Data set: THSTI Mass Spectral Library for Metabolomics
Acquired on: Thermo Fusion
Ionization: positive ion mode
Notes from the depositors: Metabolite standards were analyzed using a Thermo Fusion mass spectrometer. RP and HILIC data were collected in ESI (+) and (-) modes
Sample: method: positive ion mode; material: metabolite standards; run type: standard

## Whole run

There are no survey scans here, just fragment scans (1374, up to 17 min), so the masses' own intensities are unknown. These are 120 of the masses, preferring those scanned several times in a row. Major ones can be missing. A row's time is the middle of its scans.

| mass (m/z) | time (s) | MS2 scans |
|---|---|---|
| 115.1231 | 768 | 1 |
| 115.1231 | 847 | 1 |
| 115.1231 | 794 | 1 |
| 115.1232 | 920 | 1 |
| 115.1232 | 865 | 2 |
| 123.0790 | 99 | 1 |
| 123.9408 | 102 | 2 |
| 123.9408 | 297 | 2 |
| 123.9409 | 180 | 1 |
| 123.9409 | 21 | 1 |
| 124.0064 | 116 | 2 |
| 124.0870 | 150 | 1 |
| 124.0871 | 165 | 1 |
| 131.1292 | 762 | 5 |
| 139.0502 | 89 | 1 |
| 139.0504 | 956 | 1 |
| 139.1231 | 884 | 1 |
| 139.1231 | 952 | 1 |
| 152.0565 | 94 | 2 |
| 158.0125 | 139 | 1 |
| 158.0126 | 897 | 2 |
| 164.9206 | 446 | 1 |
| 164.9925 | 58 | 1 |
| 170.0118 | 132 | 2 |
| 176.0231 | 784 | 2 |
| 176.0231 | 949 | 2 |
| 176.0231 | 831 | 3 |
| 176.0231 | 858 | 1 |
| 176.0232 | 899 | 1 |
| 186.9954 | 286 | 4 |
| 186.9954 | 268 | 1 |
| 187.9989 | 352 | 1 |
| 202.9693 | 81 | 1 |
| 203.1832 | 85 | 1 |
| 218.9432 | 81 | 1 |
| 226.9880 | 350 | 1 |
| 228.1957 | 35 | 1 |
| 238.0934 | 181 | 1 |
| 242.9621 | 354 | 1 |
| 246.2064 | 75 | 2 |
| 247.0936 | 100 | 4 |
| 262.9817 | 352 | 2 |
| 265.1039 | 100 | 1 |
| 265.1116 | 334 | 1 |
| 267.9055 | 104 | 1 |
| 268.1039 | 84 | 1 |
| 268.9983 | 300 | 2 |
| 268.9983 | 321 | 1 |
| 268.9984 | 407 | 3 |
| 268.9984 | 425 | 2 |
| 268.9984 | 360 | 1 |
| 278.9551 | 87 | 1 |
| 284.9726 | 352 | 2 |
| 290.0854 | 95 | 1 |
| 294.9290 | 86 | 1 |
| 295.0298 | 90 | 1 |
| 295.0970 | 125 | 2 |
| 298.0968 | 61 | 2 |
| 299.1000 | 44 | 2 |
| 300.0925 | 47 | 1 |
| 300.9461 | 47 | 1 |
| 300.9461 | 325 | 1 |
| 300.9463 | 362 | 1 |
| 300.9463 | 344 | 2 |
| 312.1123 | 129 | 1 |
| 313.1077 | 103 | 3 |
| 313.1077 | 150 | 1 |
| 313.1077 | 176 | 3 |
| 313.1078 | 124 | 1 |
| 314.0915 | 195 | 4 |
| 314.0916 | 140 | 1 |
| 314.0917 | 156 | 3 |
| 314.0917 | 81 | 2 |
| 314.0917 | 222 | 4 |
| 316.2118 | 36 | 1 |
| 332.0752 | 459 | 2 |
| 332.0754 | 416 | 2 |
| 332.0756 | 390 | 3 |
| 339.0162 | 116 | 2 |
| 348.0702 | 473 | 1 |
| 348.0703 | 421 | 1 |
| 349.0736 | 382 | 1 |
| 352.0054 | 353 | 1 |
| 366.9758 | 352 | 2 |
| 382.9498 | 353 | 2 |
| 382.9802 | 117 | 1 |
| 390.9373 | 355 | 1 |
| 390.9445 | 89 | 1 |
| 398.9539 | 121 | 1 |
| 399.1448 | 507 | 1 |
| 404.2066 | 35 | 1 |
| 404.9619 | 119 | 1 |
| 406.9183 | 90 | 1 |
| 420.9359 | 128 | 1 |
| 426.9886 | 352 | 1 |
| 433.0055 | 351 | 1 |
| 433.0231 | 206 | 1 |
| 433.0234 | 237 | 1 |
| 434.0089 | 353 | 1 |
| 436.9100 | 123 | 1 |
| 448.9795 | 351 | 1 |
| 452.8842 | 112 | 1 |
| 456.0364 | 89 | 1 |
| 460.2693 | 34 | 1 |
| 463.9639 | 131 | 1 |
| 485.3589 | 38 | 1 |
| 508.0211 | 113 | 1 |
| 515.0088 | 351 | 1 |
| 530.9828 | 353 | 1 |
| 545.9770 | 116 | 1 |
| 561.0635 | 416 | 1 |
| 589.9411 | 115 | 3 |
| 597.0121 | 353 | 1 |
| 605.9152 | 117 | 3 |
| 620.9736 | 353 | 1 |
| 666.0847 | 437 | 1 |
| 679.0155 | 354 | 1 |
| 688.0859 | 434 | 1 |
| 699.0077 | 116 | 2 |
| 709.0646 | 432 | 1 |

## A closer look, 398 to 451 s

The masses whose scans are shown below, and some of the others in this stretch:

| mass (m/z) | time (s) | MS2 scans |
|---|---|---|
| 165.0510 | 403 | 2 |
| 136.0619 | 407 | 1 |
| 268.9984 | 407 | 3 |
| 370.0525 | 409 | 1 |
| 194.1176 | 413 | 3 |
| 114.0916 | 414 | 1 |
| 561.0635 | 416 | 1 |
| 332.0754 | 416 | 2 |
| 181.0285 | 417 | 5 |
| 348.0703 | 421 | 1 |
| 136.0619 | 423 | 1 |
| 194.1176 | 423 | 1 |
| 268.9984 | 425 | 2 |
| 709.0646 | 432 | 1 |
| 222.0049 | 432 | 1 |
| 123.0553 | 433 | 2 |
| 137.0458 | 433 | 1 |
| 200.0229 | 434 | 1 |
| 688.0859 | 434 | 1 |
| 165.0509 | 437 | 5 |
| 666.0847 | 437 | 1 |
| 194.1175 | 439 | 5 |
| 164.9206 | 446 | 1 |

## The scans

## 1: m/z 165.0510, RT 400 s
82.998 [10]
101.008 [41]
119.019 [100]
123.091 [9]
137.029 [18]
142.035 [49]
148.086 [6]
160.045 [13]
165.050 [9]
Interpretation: Likely magnesium adduct ion: MgC6H9N2O2+.

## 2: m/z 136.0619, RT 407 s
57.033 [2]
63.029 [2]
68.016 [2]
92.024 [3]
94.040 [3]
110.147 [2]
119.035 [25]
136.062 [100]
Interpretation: Ion formula C5H6N5+; adduct and structure open. Class: Imidazopyrimidines.
Peak assignments:
  m/z 136.062 C5H6N5+ (precursor)
  m/z 119.035 C5H3N4+
  m/z 94.040 C4H4N3+
  m/z 92.024 C4H2N3+

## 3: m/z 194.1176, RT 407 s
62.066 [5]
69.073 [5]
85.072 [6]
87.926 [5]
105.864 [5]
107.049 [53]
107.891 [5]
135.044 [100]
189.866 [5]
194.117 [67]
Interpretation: Ion formula C11H16NO2+; adduct and structure open.
Peak assignments:
  m/z 194.117 C11H16NO2+ (precursor)
  m/z 135.044 C8H7O2+
  m/z 107.049 C7H7O+

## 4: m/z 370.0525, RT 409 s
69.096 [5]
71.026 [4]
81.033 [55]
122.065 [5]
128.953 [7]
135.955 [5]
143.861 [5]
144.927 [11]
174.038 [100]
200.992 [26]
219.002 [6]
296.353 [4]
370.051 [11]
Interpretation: Likely 2'-Deoxyguanosine 5'-monophosphate, Nc1nc(O)c2ncn(C3CC(O)C(COP(=O)(O)O)O3)c2n1 or a close isomer (C10H14N5O7P, [M+Na]+). Class: Organooxygen compounds.
Candidates for C10H14N5O7P [M+Na]+, with the chance of each:
  2'-Deoxyguanosine 5'-monophosphate, Nc1nc(O)c2ncn(C3CC(O)C(COP(=O)(O)O)O3)c2n1 (47%)
  8-hydroxy-dAMP, Nc1ncnc2c1nc(O)n2C1CC(O)C(COP(=O)(O)O)O1 (9%)
  Zidovudine monophosphate, Cc1cn(C2CC(N=[N+]=[N-])C(COP(=O)(O)O)O2)c(=O)nc1O (3%)
  Nc1nc2ncn(C3CC(O)C(COP(=O)(O)O)O3)c2c(=O)[nH]1 (3%)
  not listed (38%)
Peak assignments:
  m/z 370.051 C10H14N5NaO7P+ (precursor)
  m/z 200.992 C5H7NaO5P+
  m/z 174.038 C5H5N5NaO+
  m/z 81.033 C5H5O+

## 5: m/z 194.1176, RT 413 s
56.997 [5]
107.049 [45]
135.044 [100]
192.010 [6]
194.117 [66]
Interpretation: Ion formula C11H16NO2+; adduct and structure open.
Peak assignments:
  m/z 194.117 C11H16NO2+ (precursor)
  m/z 135.044 C8H7O2+
  m/z 107.049 C7H7O+
  m/z 56.997 C2HO2+

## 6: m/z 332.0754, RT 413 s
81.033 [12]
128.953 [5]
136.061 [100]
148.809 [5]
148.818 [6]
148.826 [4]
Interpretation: [M+H]+ of C10H14N5O6P; a weak lead is Deoxyadenosine monophosphate, Nc1ncnc2c1ncn2C1CC(O)C(COP(=O)(O)O)O1 or something close to it.
Candidates for C10H14N5O6P [M+H]+, with the chance of each:
  Deoxyadenosine monophosphate, Nc1ncnc2c1ncn2C1CC(O)C(COP(=O)(O)O)O1 (34%)
  not listed (66%)
Peak assignments:
  m/z 136.061 C5H6N5+
  m/z 81.033 C5H5O+

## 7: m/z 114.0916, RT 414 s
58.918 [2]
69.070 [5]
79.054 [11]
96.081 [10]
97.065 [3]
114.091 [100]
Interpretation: Ion formula C6H12NO+; adduct and structure open.
Peak assignments:
  m/z 114.091 C6H12NO+ (precursor)
  m/z 97.065 C6H9O+
  m/z 96.081 C6H10N+
  m/z 79.054 C6H7+
  m/z 69.070 C5H9+

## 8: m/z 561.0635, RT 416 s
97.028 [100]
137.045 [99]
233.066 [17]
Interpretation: Ion formula probably C15H23N4O15P2+. Class: Purine nucleotides.
Peak assignments:
  m/z 137.045 C5H5N4O+
  m/z 97.028 C5H5O2+

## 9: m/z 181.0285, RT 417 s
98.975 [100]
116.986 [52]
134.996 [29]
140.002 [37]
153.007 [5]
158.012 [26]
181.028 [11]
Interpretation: Likely calcium adduct ion: CaC6H9N2O2+.

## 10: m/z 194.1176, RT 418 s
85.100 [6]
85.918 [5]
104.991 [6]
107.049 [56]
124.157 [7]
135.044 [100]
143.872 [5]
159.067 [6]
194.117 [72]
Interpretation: Ion formula C11H16NO2+; adduct and structure open.
Peak assignments:
  m/z 194.117 C11H16NO2+ (precursor)
  m/z 135.044 C8H7O2+
  m/z 107.049 C7H7O+
  m/z 85.100 C6H13+

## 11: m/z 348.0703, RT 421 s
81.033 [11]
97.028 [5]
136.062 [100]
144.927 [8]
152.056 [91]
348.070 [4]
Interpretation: Likely 3'-AMP, Nc1ncnc2c1ncn2C1OC(CO)C(OP(=O)(O)O)C1O or a close isomer (C10H14N5O7P, [M+H]+). Class: Purine nucleotides.
Candidates for C10H14N5O7P [M+H]+, with the chance of each:
  3'-AMP, Nc1ncnc2c1ncn2C1OC(CO)C(OP(=O)(O)O)C1O (22%)
  2'-Adenylic acid, Nc1ncnc2c1ncn2C1OC(CO)C(O)C1OP(=O)(O)O (14%)
  adenosine 5'-monophosphate, Nc1ncnc2c1ncn2C1OC(COP(=O)(O)O)C(O)C1O (5%)
  not listed (59%)
Peak assignments:
  m/z 348.070 C10H15N5O7P+ (precursor)
  m/z 152.056 C5H6N5O+
  m/z 136.062 C5H6N5+
  m/z 97.028 C5H5O2+
  m/z 81.033 C5H5O+

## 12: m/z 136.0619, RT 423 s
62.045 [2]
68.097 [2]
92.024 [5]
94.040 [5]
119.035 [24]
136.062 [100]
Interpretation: Ion formula C5H6N5+; adduct and structure open. Possibly formed in the source.
Peak assignments:
  m/z 136.062 C5H6N5+ (precursor)
  m/z 119.035 C5H3N4+
  m/z 94.040 C4H4N3+
  m/z 92.024 C4H2N3+

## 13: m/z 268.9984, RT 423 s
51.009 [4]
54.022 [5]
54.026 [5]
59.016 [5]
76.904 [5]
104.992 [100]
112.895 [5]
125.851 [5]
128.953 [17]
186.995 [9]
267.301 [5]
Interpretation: Likely salt cluster ion: C6H9O6Na4+.

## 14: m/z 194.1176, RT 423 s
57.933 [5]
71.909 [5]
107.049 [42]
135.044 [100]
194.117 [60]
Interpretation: Ion formula C11H16NO2+; adduct and structure open.
Peak assignments:
  m/z 194.117 C11H16NO2+ (precursor)
  m/z 135.044 C8H7O2+
  m/z 107.049 C7H7O+

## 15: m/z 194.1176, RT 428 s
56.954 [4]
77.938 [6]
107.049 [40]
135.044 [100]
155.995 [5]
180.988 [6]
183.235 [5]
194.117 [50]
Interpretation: Ion formula C11H16NO2+; adduct and structure open.
Peak assignments:
  m/z 194.117 C11H16NO2+ (precursor)
  m/z 135.044 C8H7O2+
  m/z 107.049 C7H7O+

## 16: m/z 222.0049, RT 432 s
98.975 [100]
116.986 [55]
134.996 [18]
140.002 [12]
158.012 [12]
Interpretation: Likely calcium adduct ion: CaC6H9NO4Na+.

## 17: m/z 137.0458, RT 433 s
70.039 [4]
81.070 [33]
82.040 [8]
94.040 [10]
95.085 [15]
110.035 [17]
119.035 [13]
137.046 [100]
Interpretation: Tentatively Hypoxanthine, Oc1ncnc2nc[nH]c12 (C5H4N4O, [M+H]+).

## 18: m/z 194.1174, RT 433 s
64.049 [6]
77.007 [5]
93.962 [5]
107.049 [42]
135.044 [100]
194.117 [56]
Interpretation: Ion formula C11H16NO2+; adduct and structure open.
Peak assignments:
  m/z 194.117 C11H16NO2+ (precursor)
  m/z 135.044 C8H7O2+
  m/z 107.049 C7H7O+

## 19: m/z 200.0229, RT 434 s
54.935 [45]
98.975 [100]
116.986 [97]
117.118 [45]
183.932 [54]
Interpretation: Likely inorganic or metal-containing ion.

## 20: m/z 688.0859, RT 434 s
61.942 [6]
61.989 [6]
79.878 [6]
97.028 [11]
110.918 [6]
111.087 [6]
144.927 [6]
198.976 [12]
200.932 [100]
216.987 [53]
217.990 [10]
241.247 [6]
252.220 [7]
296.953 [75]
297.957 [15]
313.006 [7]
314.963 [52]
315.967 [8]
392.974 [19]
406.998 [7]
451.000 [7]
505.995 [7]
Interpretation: Likely inorganic or metal-containing ion.

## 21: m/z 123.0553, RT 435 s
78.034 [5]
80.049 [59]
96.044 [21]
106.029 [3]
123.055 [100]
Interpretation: Ion formula C6H7N2O+; adduct and structure open. Class: Pyridines and derivatives.
Peak assignments:
  m/z 123.055 C6H7N2O+ (precursor)
  m/z 106.029 C6H4NO+
  m/z 96.044 C5H6NO+
  m/z 80.049 C5H6N+
  m/z 78.034 C5H4N+

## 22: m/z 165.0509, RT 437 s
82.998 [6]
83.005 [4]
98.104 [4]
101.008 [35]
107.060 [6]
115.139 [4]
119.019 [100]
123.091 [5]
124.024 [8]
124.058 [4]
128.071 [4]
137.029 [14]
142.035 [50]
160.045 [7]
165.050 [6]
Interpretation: Likely magnesium adduct ion: MgC6H9N2O2+.

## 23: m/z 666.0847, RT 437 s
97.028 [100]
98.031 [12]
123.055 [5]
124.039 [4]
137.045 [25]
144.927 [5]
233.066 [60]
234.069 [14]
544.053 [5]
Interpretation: By mass alone: 137.045 C5H5N4O+, 97.028 C5H5O2+.

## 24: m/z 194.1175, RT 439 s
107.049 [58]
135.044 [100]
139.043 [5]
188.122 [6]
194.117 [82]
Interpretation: Ion formula C11H16NO2+; adduct and structure open.
Peak assignments:
  m/z 194.117 C11H16NO2+ (precursor)
  m/z 135.044 C8H7O2+
  m/z 107.049 C7H7O+

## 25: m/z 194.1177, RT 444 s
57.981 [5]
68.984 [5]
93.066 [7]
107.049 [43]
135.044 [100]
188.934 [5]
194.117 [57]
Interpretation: Ion formula C11H16NO2+; adduct and structure open.
Peak assignments:
  m/z 194.117 C11H16NO2+ (precursor)
  m/z 135.044 C8H7O2+
  m/z 107.049 C7H7O+

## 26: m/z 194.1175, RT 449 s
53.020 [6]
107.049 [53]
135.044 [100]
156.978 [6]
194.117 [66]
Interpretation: Ion formula C11H16NO2+; adduct and structure open.
Peak assignments:
  m/z 194.117 C11H16NO2+ (precursor)
  m/z 135.044 C8H7O2+
  m/z 107.049 C7H7O+

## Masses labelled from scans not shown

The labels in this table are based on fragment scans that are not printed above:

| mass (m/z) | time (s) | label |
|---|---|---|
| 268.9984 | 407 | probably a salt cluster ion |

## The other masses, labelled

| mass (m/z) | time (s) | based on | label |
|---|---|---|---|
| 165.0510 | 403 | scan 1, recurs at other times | probably a magnesium adduct ion (perhaps background, or a peak's tail) |
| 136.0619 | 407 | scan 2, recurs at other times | C5H6N5+ (perhaps background, or a peak's tail) |
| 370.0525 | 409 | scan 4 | likely 2'-Deoxyguanosine 5'-monophosphate or an isomer, C10H14N5O7P [M+Na]+ |
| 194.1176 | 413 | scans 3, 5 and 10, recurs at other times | C11H16NO2+ (perhaps background, or a peak's tail) |
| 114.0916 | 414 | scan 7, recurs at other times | C6H12NO+ (perhaps background, or a peak's tail) |
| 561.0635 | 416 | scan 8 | tentatively C15H23N4O15P2+ |
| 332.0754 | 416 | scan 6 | tentatively Deoxyadenosine monophosphate or an isomer, C10H14N5O6P [M+H]+ |
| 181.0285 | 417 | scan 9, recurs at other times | probably a calcium adduct ion (perhaps background, or a peak's tail) |
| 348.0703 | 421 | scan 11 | likely 3'-AMP or an isomer, C10H14N5O7P [M+H]+ |
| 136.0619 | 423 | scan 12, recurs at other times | C5H6N5+ (perhaps background, or a peak's tail) |
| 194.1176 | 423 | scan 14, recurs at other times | C11H16NO2+ (perhaps background, or a peak's tail) |
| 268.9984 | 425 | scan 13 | probably a salt cluster ion |
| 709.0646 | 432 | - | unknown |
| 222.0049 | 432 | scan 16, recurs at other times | probably a calcium adduct ion (perhaps background, or a peak's tail) |
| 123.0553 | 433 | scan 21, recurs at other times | C6H7N2O+ (perhaps background, or a peak's tail) |
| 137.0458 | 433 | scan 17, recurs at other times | tentatively Hypoxanthine, C5H4N4O [M+H]+ (perhaps background, or a peak's tail) |
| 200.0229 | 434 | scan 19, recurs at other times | probably an inorganic or metal-containing ion (perhaps background, or a peak's tail) |
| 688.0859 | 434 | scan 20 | probably an inorganic or metal-containing ion |
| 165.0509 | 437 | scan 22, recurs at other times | probably a magnesium adduct ion (perhaps background, or a peak's tail) |
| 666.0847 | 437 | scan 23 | unknown |
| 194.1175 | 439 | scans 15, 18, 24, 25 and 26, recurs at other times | C11H16NO2+ (perhaps background, or a peak's tail) |
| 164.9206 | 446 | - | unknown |